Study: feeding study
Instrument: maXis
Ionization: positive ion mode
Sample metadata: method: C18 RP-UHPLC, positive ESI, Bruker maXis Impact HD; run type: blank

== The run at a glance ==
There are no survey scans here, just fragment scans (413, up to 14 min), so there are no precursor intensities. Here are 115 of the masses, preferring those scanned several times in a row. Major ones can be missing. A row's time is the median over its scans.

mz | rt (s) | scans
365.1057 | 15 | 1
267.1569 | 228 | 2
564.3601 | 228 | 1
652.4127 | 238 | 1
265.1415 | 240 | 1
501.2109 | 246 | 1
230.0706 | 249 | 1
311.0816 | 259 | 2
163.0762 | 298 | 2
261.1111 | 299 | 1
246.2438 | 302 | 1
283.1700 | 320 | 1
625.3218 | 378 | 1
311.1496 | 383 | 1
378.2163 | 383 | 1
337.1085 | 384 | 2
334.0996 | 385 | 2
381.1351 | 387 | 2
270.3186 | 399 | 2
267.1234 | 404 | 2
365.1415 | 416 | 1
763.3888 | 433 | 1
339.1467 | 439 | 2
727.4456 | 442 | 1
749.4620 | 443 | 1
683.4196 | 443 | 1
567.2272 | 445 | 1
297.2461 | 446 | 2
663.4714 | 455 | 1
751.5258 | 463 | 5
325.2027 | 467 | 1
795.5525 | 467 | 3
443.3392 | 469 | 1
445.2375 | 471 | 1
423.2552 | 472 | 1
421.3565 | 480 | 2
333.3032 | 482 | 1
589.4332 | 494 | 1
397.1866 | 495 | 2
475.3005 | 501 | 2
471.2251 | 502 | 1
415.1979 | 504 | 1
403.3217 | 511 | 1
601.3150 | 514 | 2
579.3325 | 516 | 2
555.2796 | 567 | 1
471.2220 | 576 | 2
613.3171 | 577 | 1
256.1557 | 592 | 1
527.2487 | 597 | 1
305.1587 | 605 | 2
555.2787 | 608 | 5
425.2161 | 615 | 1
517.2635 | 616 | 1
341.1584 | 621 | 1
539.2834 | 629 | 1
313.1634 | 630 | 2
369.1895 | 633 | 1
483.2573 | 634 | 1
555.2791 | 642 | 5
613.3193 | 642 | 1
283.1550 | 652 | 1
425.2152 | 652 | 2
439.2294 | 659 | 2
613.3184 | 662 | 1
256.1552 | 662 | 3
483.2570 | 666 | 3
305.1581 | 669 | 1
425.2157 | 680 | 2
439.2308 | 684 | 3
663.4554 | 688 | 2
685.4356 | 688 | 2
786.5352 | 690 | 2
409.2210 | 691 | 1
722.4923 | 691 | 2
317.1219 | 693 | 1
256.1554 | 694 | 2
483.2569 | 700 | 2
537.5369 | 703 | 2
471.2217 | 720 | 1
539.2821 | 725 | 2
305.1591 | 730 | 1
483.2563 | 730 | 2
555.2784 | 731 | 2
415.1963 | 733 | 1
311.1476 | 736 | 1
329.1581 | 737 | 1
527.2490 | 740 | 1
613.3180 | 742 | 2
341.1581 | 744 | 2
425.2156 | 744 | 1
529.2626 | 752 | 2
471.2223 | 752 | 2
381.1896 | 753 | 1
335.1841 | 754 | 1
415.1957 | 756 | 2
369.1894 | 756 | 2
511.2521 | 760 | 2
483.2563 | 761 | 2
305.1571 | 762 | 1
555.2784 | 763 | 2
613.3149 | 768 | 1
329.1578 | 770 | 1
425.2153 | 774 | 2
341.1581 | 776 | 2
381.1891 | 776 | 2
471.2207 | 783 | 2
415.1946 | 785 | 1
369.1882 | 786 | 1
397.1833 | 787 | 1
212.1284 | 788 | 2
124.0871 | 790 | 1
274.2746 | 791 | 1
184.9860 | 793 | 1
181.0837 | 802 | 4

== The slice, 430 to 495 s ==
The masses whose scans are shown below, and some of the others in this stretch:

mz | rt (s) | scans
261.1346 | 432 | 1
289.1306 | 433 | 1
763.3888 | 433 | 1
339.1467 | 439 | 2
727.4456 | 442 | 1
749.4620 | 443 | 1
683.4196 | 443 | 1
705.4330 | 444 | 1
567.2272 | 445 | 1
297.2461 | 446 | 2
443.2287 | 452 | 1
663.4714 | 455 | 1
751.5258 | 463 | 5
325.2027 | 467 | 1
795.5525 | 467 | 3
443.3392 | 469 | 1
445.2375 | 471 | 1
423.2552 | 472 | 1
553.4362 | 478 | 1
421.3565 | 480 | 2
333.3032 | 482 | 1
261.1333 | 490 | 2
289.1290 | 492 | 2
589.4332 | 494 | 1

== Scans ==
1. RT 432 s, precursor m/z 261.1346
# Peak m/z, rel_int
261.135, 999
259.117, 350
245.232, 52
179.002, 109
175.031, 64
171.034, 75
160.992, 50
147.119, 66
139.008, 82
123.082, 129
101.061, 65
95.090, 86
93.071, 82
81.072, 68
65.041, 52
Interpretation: Precursor loses C6H12O6 to 81.072. Small ions: 93.071 C7H9+, 81.072 C6H9+.

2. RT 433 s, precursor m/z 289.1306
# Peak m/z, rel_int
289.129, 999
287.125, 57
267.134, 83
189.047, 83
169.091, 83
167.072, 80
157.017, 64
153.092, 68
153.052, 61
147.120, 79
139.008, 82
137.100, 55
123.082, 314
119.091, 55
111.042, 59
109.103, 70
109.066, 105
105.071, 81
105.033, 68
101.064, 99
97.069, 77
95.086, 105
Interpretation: Precursor loses C6H12O6 to 109.066. Small ions: 95.086 C7H11+. Candidate ion formulas, none certain: C12H22N2O4P+, score 0.13.

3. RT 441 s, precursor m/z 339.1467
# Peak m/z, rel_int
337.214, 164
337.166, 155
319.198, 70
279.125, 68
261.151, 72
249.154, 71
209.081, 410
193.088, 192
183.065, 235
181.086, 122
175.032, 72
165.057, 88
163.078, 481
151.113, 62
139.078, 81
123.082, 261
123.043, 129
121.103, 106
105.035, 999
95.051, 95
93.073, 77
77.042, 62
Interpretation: Precursor loses C6H10O4 to 193.088. Small ions: 151.113 C10H15O+, 121.103 C9H13+.

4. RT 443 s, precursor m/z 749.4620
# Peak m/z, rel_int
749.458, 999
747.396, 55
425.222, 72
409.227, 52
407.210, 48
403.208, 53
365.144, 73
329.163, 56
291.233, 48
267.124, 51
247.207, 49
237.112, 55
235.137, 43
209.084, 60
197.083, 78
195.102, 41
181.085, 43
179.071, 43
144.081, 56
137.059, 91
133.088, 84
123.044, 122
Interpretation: Not annotated.

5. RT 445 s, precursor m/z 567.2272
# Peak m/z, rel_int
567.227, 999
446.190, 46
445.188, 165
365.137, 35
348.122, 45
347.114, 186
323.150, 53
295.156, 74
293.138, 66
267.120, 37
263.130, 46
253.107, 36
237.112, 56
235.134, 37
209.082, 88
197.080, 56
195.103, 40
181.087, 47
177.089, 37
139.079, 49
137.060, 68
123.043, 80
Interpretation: Candidate ion formulas, none certain: C31H35O10+, score 0.09.

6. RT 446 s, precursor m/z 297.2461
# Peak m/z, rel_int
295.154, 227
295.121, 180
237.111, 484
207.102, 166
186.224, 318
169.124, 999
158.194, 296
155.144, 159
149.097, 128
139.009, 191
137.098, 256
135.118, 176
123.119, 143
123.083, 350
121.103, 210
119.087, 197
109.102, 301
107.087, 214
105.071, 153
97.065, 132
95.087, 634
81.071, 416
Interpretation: Small ions: 135.118 C10H15+, 109.102 C8H13+, 95.087 C7H11+, 81.071 C6H9+.

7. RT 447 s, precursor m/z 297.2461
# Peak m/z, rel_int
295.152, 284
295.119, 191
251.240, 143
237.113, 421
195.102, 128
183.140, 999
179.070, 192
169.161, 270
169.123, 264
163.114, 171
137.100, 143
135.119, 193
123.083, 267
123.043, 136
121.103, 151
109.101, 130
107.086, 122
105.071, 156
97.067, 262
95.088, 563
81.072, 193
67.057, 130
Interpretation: Precursor loses CH2O2 to 251.240. Small ions: 107.086 C8H11+.

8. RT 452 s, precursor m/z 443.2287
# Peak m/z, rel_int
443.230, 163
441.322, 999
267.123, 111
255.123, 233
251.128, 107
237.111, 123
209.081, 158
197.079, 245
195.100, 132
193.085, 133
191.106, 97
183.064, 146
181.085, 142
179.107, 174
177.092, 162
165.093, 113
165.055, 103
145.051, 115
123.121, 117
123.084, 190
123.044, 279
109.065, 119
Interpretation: Unassigned.

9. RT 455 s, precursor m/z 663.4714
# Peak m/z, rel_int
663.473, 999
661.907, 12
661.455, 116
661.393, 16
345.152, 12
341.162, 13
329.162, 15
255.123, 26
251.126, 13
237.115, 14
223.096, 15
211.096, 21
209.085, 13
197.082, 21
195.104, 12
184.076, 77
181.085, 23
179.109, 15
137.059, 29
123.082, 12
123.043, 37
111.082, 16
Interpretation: Small ions: 111.082 C7H11O+.

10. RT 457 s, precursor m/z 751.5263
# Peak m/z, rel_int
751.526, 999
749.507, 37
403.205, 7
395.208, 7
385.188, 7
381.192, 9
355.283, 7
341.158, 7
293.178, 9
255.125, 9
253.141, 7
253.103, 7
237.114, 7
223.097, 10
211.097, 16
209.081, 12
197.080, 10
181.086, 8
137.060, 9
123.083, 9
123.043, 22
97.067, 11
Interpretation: Ion formula probably C37H76NaO13+. Another ion of the same compound would help confirm this.
Peak formulas, by exact mass: 211.097 C11H15O4+; 223.097 C12H15O4+; 293.178 C17H25O4+; 385.188 C19H29O8+; 751.526 C37H76NaO13+ (precursor)

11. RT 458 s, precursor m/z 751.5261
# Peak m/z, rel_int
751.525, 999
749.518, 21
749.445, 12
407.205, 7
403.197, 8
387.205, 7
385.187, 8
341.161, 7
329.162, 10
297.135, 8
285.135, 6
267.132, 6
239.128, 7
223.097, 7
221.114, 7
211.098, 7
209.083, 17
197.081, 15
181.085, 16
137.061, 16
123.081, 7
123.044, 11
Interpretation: Ion formula probably C37H76NaO13+. Another ion of the same compound would help confirm this.
Peak formulas, by exact mass: 211.098 C11H15O4+; 223.097 C12H15O4+; 239.128 C13H19O4+; 285.135 C14H21O6+; 297.135 C15H21O6+; 329.162 C16H25O7+; 341.161 C17H25O7+; 751.525 C37H76NaO13+ (precursor)

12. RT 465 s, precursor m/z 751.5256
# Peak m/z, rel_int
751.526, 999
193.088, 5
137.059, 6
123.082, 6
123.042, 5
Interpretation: Ion formula probably C37H76NaO13+. Another ion of the same compound would help confirm this.
Peak formulas, by exact mass: 193.088 C11H13O3+; 751.526 C37H76NaO13+ (precursor)

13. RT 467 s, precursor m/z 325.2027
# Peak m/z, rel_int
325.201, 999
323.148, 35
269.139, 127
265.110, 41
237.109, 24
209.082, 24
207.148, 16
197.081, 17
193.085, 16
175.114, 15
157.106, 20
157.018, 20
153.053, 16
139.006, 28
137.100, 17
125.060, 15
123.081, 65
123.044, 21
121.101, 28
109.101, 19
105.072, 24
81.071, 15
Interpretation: Ion formula probably C18H29O5+. A better scan would help confirm this.
Peak formulas, by exact mass: 81.071 C6H9+; 109.101 C8H13+; 121.101 C9H13+; 125.060 C7H9O2+; 153.053 C8H9O3+; 193.085 C11H13O3+; 269.139 C14H21O5+ (loss of C4H8); 325.201 C18H29O5+ (precursor)

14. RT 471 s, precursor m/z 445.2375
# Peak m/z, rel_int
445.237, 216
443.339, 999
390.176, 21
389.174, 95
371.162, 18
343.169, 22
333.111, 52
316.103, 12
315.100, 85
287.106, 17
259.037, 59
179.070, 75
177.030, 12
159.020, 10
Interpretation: Ion formula probably C20H39NaO7P+. A better scan would help confirm this. Much of the strong signal is not assigned to this ion.

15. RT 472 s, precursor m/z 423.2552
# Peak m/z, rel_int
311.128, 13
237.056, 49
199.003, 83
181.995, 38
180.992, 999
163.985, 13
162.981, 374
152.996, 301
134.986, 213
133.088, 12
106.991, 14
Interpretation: Ion formula probably C20H40O7P+. A better scan would help confirm this. Much of the strong signal is not assigned to this ion.

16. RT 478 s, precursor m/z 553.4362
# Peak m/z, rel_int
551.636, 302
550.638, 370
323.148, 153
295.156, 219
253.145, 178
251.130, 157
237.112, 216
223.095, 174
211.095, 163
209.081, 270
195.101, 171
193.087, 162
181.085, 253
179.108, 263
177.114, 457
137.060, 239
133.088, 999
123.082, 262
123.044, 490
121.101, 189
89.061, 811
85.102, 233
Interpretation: Small ions: 89.061 C4H9O2+, 85.102 C6H13+. Often a marker: 89.061 (polyethylene glycol unit); isomers are possible.

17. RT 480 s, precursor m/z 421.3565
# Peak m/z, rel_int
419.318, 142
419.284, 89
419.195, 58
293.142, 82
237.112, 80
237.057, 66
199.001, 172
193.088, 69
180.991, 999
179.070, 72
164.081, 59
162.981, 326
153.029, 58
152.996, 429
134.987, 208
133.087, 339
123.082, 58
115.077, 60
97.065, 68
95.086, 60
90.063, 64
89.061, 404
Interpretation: Ion formula probably C23H49O6+. Much of the strong signal is not assigned to this ion.

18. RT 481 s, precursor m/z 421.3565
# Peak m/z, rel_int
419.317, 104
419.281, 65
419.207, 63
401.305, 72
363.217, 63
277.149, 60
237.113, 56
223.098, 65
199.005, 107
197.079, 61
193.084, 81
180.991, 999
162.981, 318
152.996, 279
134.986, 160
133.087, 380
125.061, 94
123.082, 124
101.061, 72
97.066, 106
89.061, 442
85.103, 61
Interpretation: Ion formula probably C23H49O6+. Much of the strong signal is not assigned to this ion.

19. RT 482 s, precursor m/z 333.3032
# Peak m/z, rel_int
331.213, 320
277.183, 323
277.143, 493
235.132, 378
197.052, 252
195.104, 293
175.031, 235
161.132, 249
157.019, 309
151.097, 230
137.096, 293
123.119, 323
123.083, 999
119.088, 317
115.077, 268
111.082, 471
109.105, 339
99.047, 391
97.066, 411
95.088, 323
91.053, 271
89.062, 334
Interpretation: Small ions: 111.082 C7H11O+, 97.066 C6H9O+.

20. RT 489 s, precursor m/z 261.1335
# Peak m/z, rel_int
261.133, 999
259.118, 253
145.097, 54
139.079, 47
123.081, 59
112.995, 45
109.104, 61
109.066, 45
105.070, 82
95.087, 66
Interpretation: Ion formula probably C12H21O6+.

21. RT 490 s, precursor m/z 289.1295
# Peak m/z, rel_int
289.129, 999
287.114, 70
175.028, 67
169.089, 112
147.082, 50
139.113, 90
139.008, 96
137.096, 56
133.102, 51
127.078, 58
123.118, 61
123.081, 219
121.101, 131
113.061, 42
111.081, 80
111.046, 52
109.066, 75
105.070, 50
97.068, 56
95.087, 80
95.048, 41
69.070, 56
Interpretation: Precursor loses C6H10O5 to 127.078, C6H12O6 to 109.066. Small ions: 123.118 C9H15+, 113.061 C6H9O2+, 95.087 C7H11+, 69.070 C5H9+.

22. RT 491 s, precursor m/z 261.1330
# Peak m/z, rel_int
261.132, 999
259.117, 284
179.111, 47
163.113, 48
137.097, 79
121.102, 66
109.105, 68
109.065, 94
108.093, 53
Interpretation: Candidate ion formulas, none certain: C12H21O6+, score 0.70. If right, neutral C12H20O6, [M+H]+. If C12H21O6+: assigned product ions: 163.113 C11H15O+, 137.097 C9H13O+, 121.102 C9H13+, 109.065 C7H9O+.

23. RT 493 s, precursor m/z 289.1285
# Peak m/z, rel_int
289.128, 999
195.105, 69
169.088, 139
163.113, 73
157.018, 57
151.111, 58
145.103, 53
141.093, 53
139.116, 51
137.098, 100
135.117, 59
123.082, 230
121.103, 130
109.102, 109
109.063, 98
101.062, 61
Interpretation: Precursor loses C6H12O6 to 109.063. Small ions: 141.093 C8H13O2+, 121.103 C9H13+, 109.102 C8H13+. Candidate ion formulas, none certain: C14H17N4O3+, score 0.22.

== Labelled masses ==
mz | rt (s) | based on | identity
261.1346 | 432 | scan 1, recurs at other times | unknown (perhaps background, or a peak's tail)
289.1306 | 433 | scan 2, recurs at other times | unknown (perhaps background, or a peak's tail)
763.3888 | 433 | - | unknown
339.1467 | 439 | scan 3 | unknown
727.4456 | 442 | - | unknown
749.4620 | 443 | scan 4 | unknown
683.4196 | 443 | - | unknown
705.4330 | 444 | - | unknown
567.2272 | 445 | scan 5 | unknown
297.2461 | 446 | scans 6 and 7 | unknown
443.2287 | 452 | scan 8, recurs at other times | unknown (perhaps background, or a peak's tail)
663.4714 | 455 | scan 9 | unknown
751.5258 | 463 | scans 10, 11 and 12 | tentatively C37H76NaO13+
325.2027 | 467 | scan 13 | tentatively C18H29O5+
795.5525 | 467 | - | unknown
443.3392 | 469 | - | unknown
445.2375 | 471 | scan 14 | tentatively C20H39NaO7P+ (the spectrum may be mixed)
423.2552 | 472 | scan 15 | tentatively C20H40O7P+ (the spectrum may be mixed)
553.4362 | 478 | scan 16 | unknown
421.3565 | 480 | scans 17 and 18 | tentatively C23H49O6+ (the spectrum may be mixed)
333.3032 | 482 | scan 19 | unknown
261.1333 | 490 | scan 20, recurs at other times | tentatively C12H21O6+ (perhaps background, or a peak's tail)
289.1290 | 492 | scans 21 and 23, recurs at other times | unknown (perhaps background, or a peak's tail)
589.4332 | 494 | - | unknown